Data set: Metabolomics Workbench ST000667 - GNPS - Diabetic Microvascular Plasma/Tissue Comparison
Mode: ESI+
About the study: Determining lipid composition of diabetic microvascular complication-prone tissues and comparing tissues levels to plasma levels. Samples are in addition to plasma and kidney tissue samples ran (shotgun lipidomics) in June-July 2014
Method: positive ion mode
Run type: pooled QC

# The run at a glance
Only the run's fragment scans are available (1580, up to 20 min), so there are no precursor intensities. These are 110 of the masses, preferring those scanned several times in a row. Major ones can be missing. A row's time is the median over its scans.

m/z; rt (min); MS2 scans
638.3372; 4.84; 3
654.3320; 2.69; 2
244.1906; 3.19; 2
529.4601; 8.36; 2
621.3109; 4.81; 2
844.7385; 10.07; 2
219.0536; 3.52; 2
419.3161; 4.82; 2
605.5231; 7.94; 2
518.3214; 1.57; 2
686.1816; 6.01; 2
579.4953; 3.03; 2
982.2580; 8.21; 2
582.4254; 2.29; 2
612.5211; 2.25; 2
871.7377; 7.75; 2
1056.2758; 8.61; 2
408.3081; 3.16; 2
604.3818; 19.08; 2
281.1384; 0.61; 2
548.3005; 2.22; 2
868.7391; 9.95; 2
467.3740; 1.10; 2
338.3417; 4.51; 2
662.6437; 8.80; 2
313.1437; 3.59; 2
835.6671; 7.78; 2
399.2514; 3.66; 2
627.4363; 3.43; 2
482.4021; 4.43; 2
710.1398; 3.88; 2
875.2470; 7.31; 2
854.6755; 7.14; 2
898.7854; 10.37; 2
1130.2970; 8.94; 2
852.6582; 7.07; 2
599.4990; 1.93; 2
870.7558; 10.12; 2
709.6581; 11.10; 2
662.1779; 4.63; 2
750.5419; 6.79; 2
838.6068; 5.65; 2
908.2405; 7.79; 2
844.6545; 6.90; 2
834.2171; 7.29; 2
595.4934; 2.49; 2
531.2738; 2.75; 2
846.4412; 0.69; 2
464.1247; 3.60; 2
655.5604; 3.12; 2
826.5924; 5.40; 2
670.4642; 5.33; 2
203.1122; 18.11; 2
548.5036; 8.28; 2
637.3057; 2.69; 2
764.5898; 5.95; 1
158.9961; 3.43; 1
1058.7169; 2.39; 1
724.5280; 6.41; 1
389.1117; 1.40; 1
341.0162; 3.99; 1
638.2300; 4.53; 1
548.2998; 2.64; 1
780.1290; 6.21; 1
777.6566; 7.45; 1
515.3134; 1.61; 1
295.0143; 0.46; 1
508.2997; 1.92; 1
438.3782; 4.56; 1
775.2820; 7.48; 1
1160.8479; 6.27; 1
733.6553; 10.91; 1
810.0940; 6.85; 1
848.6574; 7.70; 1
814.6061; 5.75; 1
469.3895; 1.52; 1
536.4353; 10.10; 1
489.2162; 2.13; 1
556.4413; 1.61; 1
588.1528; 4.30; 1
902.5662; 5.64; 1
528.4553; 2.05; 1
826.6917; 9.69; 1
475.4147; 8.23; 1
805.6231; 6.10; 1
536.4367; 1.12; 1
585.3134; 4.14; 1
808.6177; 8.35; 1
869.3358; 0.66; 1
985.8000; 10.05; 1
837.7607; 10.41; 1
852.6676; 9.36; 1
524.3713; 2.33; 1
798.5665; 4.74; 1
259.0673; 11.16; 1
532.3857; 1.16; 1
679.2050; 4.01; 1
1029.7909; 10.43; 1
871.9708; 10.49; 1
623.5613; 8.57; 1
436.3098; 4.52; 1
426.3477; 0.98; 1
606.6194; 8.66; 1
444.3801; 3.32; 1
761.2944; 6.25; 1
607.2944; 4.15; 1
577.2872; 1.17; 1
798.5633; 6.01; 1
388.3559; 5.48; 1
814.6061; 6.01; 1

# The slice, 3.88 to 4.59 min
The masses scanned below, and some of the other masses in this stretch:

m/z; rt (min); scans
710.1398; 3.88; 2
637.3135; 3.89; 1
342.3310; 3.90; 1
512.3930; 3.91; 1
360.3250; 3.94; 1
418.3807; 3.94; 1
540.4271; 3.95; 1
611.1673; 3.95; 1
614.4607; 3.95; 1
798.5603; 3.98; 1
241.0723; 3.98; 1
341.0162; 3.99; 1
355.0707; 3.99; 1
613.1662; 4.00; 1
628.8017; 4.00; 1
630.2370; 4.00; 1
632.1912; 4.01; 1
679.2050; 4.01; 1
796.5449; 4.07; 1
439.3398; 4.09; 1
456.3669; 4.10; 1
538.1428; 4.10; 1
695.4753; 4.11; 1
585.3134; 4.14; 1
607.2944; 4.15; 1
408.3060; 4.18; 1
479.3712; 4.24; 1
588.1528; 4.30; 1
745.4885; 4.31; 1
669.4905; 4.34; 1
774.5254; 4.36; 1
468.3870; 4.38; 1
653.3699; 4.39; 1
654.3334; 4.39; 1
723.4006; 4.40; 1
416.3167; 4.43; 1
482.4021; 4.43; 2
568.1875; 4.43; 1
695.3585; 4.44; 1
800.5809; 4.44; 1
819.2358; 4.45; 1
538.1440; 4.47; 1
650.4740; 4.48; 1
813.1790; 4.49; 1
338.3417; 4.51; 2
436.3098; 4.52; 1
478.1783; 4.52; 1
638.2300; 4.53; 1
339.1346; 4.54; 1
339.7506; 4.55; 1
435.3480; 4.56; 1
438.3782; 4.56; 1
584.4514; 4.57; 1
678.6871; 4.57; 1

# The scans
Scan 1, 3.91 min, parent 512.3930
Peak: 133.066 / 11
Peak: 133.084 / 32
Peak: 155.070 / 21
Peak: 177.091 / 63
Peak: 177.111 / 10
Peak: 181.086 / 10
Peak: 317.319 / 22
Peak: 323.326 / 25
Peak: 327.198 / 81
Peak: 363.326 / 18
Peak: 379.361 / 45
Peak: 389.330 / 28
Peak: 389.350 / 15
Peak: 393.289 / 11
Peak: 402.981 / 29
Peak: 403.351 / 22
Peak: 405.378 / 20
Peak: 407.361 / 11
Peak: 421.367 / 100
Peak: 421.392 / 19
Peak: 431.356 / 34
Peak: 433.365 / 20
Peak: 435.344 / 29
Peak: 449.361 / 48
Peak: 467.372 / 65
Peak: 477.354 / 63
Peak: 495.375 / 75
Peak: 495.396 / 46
Ion formula probably C29H54NO6+. A better scan would help confirm this.

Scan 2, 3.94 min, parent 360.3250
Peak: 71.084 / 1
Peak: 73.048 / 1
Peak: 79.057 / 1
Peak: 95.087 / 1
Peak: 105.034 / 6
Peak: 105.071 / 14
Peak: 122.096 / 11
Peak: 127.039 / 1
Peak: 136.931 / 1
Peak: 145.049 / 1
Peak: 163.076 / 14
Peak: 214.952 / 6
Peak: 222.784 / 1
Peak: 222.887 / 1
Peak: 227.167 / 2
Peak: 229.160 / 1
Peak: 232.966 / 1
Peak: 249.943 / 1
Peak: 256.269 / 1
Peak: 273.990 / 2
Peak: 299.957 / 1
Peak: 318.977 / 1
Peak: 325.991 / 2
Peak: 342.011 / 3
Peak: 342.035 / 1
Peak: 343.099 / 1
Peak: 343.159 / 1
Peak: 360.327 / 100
Composition C24H42NO+; not identified further. Estimated probability 0.99.
Peaks: 360.327 C24H42NO+ precursor; 122.096 C8H12N+; 105.071 C8H9+; 105.034 C7H5O+

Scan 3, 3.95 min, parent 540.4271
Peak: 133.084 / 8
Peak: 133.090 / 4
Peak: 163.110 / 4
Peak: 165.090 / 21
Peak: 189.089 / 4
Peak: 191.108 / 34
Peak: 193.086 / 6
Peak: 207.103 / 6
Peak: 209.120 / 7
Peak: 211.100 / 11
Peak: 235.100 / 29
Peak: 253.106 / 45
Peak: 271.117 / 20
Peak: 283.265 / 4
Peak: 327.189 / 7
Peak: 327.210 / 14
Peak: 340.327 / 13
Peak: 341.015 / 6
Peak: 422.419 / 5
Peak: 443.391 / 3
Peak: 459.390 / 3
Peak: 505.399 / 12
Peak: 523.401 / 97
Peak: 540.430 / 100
Ion formula probably C31H58NO6+. The call may need more than this one scan. Estimated probability 0.50.
Peaks: 540.430 C31H58NO6+ precursor; 523.401 C31H55O6+ (NH3 lost); 271.117 C13H19O6+; 253.106 C13H17O5+; 211.100 C14H13NO+•; 207.103 C12H15O3+; 193.086 C11H13O3+

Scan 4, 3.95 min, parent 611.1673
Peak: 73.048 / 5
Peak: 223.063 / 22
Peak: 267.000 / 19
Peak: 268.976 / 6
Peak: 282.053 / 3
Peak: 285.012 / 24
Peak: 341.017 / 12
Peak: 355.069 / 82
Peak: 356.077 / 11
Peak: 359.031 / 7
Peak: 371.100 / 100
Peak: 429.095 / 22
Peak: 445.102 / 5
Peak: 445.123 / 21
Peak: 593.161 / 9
Reads as siloxane background ion. Estimated probability 0.95.

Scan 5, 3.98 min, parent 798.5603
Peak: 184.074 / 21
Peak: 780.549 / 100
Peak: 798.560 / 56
Ion formula probably C44H81NO9P+. A better scan would help confirm this.

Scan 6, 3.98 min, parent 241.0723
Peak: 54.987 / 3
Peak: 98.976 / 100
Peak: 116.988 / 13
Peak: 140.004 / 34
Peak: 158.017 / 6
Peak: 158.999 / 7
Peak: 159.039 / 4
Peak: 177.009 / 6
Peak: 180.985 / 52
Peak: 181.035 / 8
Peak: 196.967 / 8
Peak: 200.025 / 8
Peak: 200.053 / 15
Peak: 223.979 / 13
Reads as metal adduct ion. A better scan would help confirm this. Estimated probability 0.82.

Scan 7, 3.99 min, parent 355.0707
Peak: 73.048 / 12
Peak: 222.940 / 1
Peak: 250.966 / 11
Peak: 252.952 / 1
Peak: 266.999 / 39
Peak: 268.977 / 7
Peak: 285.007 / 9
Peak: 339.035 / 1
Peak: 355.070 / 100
Reads as siloxane background ion. Estimated probability 0.95.

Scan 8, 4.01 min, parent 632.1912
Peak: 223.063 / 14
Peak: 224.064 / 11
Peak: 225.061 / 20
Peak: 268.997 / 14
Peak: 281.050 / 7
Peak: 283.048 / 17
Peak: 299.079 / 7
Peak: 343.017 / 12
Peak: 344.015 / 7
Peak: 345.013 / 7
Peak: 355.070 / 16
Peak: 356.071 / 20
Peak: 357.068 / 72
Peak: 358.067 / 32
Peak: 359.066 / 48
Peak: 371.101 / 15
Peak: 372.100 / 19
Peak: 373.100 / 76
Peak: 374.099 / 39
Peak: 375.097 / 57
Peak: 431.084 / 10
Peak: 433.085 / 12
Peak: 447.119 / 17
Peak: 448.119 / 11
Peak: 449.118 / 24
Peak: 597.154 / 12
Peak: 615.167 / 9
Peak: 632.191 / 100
Precursor loses NH3 to 615.167, H2O + NH3 to 597.154.

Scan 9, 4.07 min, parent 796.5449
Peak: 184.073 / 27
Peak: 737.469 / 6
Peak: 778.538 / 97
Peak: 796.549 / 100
C44H79NO9P+; most likely C44H78NO9P as [M+H]+. No structure assigned. Estimated probability 0.76.
Peaks: 796.549 C44H79NO9P+ precursor; 778.538 C44H77NO8P+ (H2O lost); 184.073 C5H15NO4P+

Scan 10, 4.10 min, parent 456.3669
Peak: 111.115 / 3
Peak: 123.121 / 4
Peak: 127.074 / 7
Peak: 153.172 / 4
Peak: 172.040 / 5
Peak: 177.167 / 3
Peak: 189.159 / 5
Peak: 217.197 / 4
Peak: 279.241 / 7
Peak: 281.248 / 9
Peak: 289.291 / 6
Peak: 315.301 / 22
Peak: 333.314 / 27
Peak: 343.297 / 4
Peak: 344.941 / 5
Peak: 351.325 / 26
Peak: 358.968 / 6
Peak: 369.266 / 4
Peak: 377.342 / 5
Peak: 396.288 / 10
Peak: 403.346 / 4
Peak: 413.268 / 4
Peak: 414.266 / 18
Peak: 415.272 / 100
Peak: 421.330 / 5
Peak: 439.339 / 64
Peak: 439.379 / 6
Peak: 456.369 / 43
Ion formula probably C26H50NO5+. A better scan would help confirm this.

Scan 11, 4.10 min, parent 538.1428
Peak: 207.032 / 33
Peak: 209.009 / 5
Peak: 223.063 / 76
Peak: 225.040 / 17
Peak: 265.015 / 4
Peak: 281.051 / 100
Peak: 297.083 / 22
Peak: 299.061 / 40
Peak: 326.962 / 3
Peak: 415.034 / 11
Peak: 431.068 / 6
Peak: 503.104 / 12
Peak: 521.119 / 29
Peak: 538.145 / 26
Precursor loses NH3 to 521.119, H2O + NH3 to 503.104.

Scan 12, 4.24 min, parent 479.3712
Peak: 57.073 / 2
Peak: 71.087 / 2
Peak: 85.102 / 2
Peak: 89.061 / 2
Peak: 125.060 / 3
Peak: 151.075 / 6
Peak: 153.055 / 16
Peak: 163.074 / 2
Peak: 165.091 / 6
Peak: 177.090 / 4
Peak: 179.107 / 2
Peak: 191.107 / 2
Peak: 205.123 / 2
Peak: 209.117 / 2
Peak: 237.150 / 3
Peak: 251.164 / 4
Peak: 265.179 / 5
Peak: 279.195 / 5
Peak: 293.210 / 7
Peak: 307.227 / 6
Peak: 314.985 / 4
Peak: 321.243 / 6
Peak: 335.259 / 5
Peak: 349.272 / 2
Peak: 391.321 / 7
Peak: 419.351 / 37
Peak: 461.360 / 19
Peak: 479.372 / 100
C29H51O5+; most likely C29H50O5 as [M+H]+. No structure assigned. Estimated probability 0.84.
Peaks: 479.372 C29H51O5+ precursor; 461.360 C29H49O4+ (H2O lost); 419.351 C27H47O3+ (C2H4O2 lost); 391.321 C25H43O3+ (C4H8O2 lost); 349.272 C22H37O3+; 335.259 C21H35O3+; 321.243 C20H33O3+; 307.227 C19H31O3+; 293.210 C18H29O3+; 279.195 C17H27O3+; 265.179 C16H25O3+; 251.164 C15H23O3+; 237.150 C14H21O3+; 209.117 C12H17O3+; 205.123 C13H17O2+; 191.107 C12H15O2+; 179.107 C11H15O2+; 177.090 C11H13O2+; 165.091 C10H13O2+; 153.055 C8H9O3+; 151.075 C9H11O2+; 125.060 C7H9O2+; 85.102 C6H13+

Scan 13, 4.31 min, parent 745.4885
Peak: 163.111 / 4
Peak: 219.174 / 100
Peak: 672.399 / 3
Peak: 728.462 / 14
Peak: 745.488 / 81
Tentatively CC(C)(C)c1cc(Cn2c(=O)n(Cc3cc(C(C)(C)C)c(O)c(C(C)(C)C)c3)c(=O)n(Cc3cc(C(C)(C)C)c(O)c(C(C)(C)C)c3)c2=O)ccc1O (C44H61N3O6, [M+NH4]+). Estimated probability 0.67.
Peaks: 745.488 C44H65N4O6+ precursor; 728.462 C44H62N3O6+ (NH3 lost); 219.174 C15H23O+; 163.111 C11H15O+
Structure candidates for C44H61N3O6 [M+NH4]+, most likely first: CC(C)(C)c1cc(Cn2c(=O)n(Cc3cc(C(C)(C)C)c(O)c(C(C)(C)C)c3)c(=O)n(Cc3cc(C(C)(C)C)c(O)c(C(C)(C)C)c3)c2=O)ccc1O (0.67); not listed (0.33)

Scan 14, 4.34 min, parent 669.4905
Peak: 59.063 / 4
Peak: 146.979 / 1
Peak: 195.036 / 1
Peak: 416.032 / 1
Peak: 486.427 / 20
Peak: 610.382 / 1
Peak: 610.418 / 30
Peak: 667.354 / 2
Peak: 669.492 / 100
Tentatively the lipid SM 30:1;O2 (C35H71N2O6P, [M+Na]+). Estimated probability 0.52.
Peaks: 669.492 C35H71N2NaO6P+ precursor; 610.418 C32H62NNaO6P+ (C3H9N lost); 486.427 C30H57NNaO2+

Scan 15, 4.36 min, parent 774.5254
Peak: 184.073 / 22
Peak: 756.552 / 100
Ion formula probably C41H77NO10P+. Much of the strong signal is not assigned to this ion.

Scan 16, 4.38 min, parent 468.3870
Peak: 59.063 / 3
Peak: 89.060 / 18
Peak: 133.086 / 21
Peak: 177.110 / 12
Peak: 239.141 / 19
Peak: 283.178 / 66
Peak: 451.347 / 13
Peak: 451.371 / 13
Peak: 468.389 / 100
Ion formula probably C24H54NO7+. The call may need more than this one scan.

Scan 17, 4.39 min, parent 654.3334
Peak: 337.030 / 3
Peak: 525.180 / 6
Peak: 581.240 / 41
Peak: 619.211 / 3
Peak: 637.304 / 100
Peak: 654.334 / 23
Tentatively CC(C)(C)c1ccc(OP2(=O)OCC3(CO2)COP(=O)(Oc2ccc(C(C)(C)C)cc2C(C)(C)C)OC3)c(C(C)(C)C)c1 or a related isomer (C33H50O8P2, [M+NH4]+). Estimated probability 0.50.
Peaks: 654.334 C33H54NO8P2+ precursor; 637.304 C33H51O8P2+ (NH3 lost); 581.240 C29H43O8P2+ (C4H11N lost); 525.180 C25H35O8P2+
Structure candidates for C33H50O8P2 [M+NH4]+, most likely first: CC(C)(C)c1ccc(OP2(=O)OCC3(CO2)COP(=O)(Oc2ccc(C(C)(C)C)cc2C(C)(C)C)OC3)c(C(C)(C)C)c1 (0.37); not listed (0.63)

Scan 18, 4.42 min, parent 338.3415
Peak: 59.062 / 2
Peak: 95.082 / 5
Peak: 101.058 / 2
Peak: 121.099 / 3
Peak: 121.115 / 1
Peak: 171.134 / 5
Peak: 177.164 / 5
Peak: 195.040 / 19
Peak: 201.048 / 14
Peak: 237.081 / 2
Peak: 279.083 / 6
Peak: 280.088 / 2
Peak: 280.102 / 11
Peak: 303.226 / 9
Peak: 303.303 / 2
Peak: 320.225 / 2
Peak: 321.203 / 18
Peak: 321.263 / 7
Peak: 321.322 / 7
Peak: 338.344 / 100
Composition C22H44NO+; not identified further. A better scan would help confirm this.

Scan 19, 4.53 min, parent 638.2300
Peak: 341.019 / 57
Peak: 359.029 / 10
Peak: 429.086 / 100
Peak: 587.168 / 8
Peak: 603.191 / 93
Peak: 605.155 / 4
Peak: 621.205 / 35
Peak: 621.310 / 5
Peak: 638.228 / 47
Reads as siloxane background ion. Estimated probability 0.95.

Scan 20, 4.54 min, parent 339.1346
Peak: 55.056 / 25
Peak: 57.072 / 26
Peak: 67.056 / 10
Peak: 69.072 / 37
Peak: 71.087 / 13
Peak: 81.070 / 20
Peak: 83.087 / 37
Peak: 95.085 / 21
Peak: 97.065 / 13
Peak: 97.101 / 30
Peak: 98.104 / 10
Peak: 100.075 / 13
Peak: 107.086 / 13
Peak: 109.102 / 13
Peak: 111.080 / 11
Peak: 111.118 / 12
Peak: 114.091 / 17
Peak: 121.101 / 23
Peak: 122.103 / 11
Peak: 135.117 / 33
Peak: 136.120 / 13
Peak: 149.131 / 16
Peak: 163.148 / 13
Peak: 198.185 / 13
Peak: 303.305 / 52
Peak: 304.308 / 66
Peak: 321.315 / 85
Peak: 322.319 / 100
By mass alone: 163.148 C12H19+, 135.117 C10H15+, 121.101 C9H13+, 111.118 C8H15+, 109.102 C8H13+, 107.086 C8H11+, 97.101 C7H13+, 83.087 C6H11+, 81.070 C6H9+.

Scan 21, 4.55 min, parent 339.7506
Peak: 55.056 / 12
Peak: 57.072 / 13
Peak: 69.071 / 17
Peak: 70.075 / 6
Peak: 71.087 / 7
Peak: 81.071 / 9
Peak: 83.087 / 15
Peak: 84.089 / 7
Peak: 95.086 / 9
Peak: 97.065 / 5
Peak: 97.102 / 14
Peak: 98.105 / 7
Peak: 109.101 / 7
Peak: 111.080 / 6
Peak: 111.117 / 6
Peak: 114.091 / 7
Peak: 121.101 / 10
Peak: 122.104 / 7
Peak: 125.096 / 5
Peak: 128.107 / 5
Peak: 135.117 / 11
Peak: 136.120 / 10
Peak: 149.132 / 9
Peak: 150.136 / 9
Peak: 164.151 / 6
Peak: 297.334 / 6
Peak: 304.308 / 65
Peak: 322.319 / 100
By mass alone: 135.117 C10H15+, 121.101 C9H13+, 111.117 C8H15+, 109.101 C8H13+, 97.102 C7H13+, 95.086 C7H11+, 81.071 C6H9+.

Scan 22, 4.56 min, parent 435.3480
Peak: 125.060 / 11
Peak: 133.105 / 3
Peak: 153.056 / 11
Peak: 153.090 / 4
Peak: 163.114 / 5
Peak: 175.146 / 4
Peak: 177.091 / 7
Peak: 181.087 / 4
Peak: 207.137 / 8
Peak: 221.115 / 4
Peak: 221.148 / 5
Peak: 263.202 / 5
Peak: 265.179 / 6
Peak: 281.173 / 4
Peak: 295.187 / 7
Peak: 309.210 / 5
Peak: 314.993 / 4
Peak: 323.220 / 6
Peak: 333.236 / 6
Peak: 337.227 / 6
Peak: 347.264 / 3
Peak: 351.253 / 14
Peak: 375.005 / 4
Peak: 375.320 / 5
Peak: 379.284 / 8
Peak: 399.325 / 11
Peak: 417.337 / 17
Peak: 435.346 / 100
Ion formula probably C27H47O4+. Estimated probability 0.83.
Peaks: 435.346 C27H47O4+ precursor; 417.337 C27H45O3+ (H2O lost); 399.325 C27H43O2+ (2 H2O lost); 379.284 C23H39O4+ (C4H8 lost); 351.253 C21H35O4+ (C6H12 lost); 323.220 C19H31O4+; 265.179 C16H25O3+; 263.202 C17H27O2+; 207.137 C13H19O2+; 181.087 C10H13O3+; 177.091 C11H13O2+; 153.090 C9H13O2+; 153.056 C8H9O3+; 125.060 C7H9O2+

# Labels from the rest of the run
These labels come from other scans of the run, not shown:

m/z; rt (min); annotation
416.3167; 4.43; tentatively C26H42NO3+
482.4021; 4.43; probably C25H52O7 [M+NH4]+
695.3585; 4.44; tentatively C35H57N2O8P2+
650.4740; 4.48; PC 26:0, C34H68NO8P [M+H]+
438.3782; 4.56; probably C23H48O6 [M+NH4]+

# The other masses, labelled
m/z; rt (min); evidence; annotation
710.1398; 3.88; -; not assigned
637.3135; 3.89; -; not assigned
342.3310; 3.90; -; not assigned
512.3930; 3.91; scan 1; tentatively C29H54NO6+
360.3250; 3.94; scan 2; C24H42NO+
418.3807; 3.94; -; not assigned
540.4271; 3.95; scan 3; tentatively C31H58NO6+
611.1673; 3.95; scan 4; probably a siloxane background ion
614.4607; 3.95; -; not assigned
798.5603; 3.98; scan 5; tentatively C44H81NO9P+
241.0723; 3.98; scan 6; probably a metal adduct ion
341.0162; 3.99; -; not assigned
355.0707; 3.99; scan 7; probably a siloxane background ion
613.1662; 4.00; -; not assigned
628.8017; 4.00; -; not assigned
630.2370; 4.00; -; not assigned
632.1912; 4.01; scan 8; not assigned
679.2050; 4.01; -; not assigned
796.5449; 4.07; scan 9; probably C44H78NO9P [M+H]+
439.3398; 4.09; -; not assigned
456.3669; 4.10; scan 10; tentatively C26H50NO5+
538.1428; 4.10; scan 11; not assigned
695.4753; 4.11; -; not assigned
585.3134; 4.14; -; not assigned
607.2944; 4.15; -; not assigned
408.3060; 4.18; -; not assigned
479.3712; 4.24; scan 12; probably C29H50O5 [M+H]+
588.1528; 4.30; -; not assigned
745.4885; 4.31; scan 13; tentatively CC(C)(C)c1cc(Cn2c(=O)n(Cc3cc(C(C)(C)C)c(O)c(C(C)(C)C)c3)c(=O)n(Cc3cc(C(C)(C)C)c(O)c(C(C)(C)C)c3)c2=O)ccc1O, C44H61N3O6 [M+NH4]+, usually a lab contaminant
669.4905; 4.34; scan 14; tentatively SM 30:1;O2, C35H71N2O6P [M+Na]+
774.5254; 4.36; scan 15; tentatively C41H77NO10P+ (the spectrum may be mixed)
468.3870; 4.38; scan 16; tentatively C24H54NO7+
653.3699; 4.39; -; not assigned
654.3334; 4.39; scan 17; tentatively CC(C)(C)c1ccc(OP2(=O)OCC3(CO2)COP(=O)(Oc2ccc(C(C)(C)C)cc2C(C)(C)C)OC3)c(C(C)(C)C)c1 or an isomer, C33H50O8P2 [M+NH4]+, usually a lab contaminant
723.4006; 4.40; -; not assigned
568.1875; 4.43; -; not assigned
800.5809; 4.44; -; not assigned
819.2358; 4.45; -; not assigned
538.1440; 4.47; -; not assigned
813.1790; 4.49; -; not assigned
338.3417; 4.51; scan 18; probably C22H44NO+
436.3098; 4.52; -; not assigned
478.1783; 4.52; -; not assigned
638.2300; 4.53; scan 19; probably a siloxane background ion
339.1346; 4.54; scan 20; not assigned
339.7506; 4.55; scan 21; not assigned
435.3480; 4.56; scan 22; tentatively C27H47O4+
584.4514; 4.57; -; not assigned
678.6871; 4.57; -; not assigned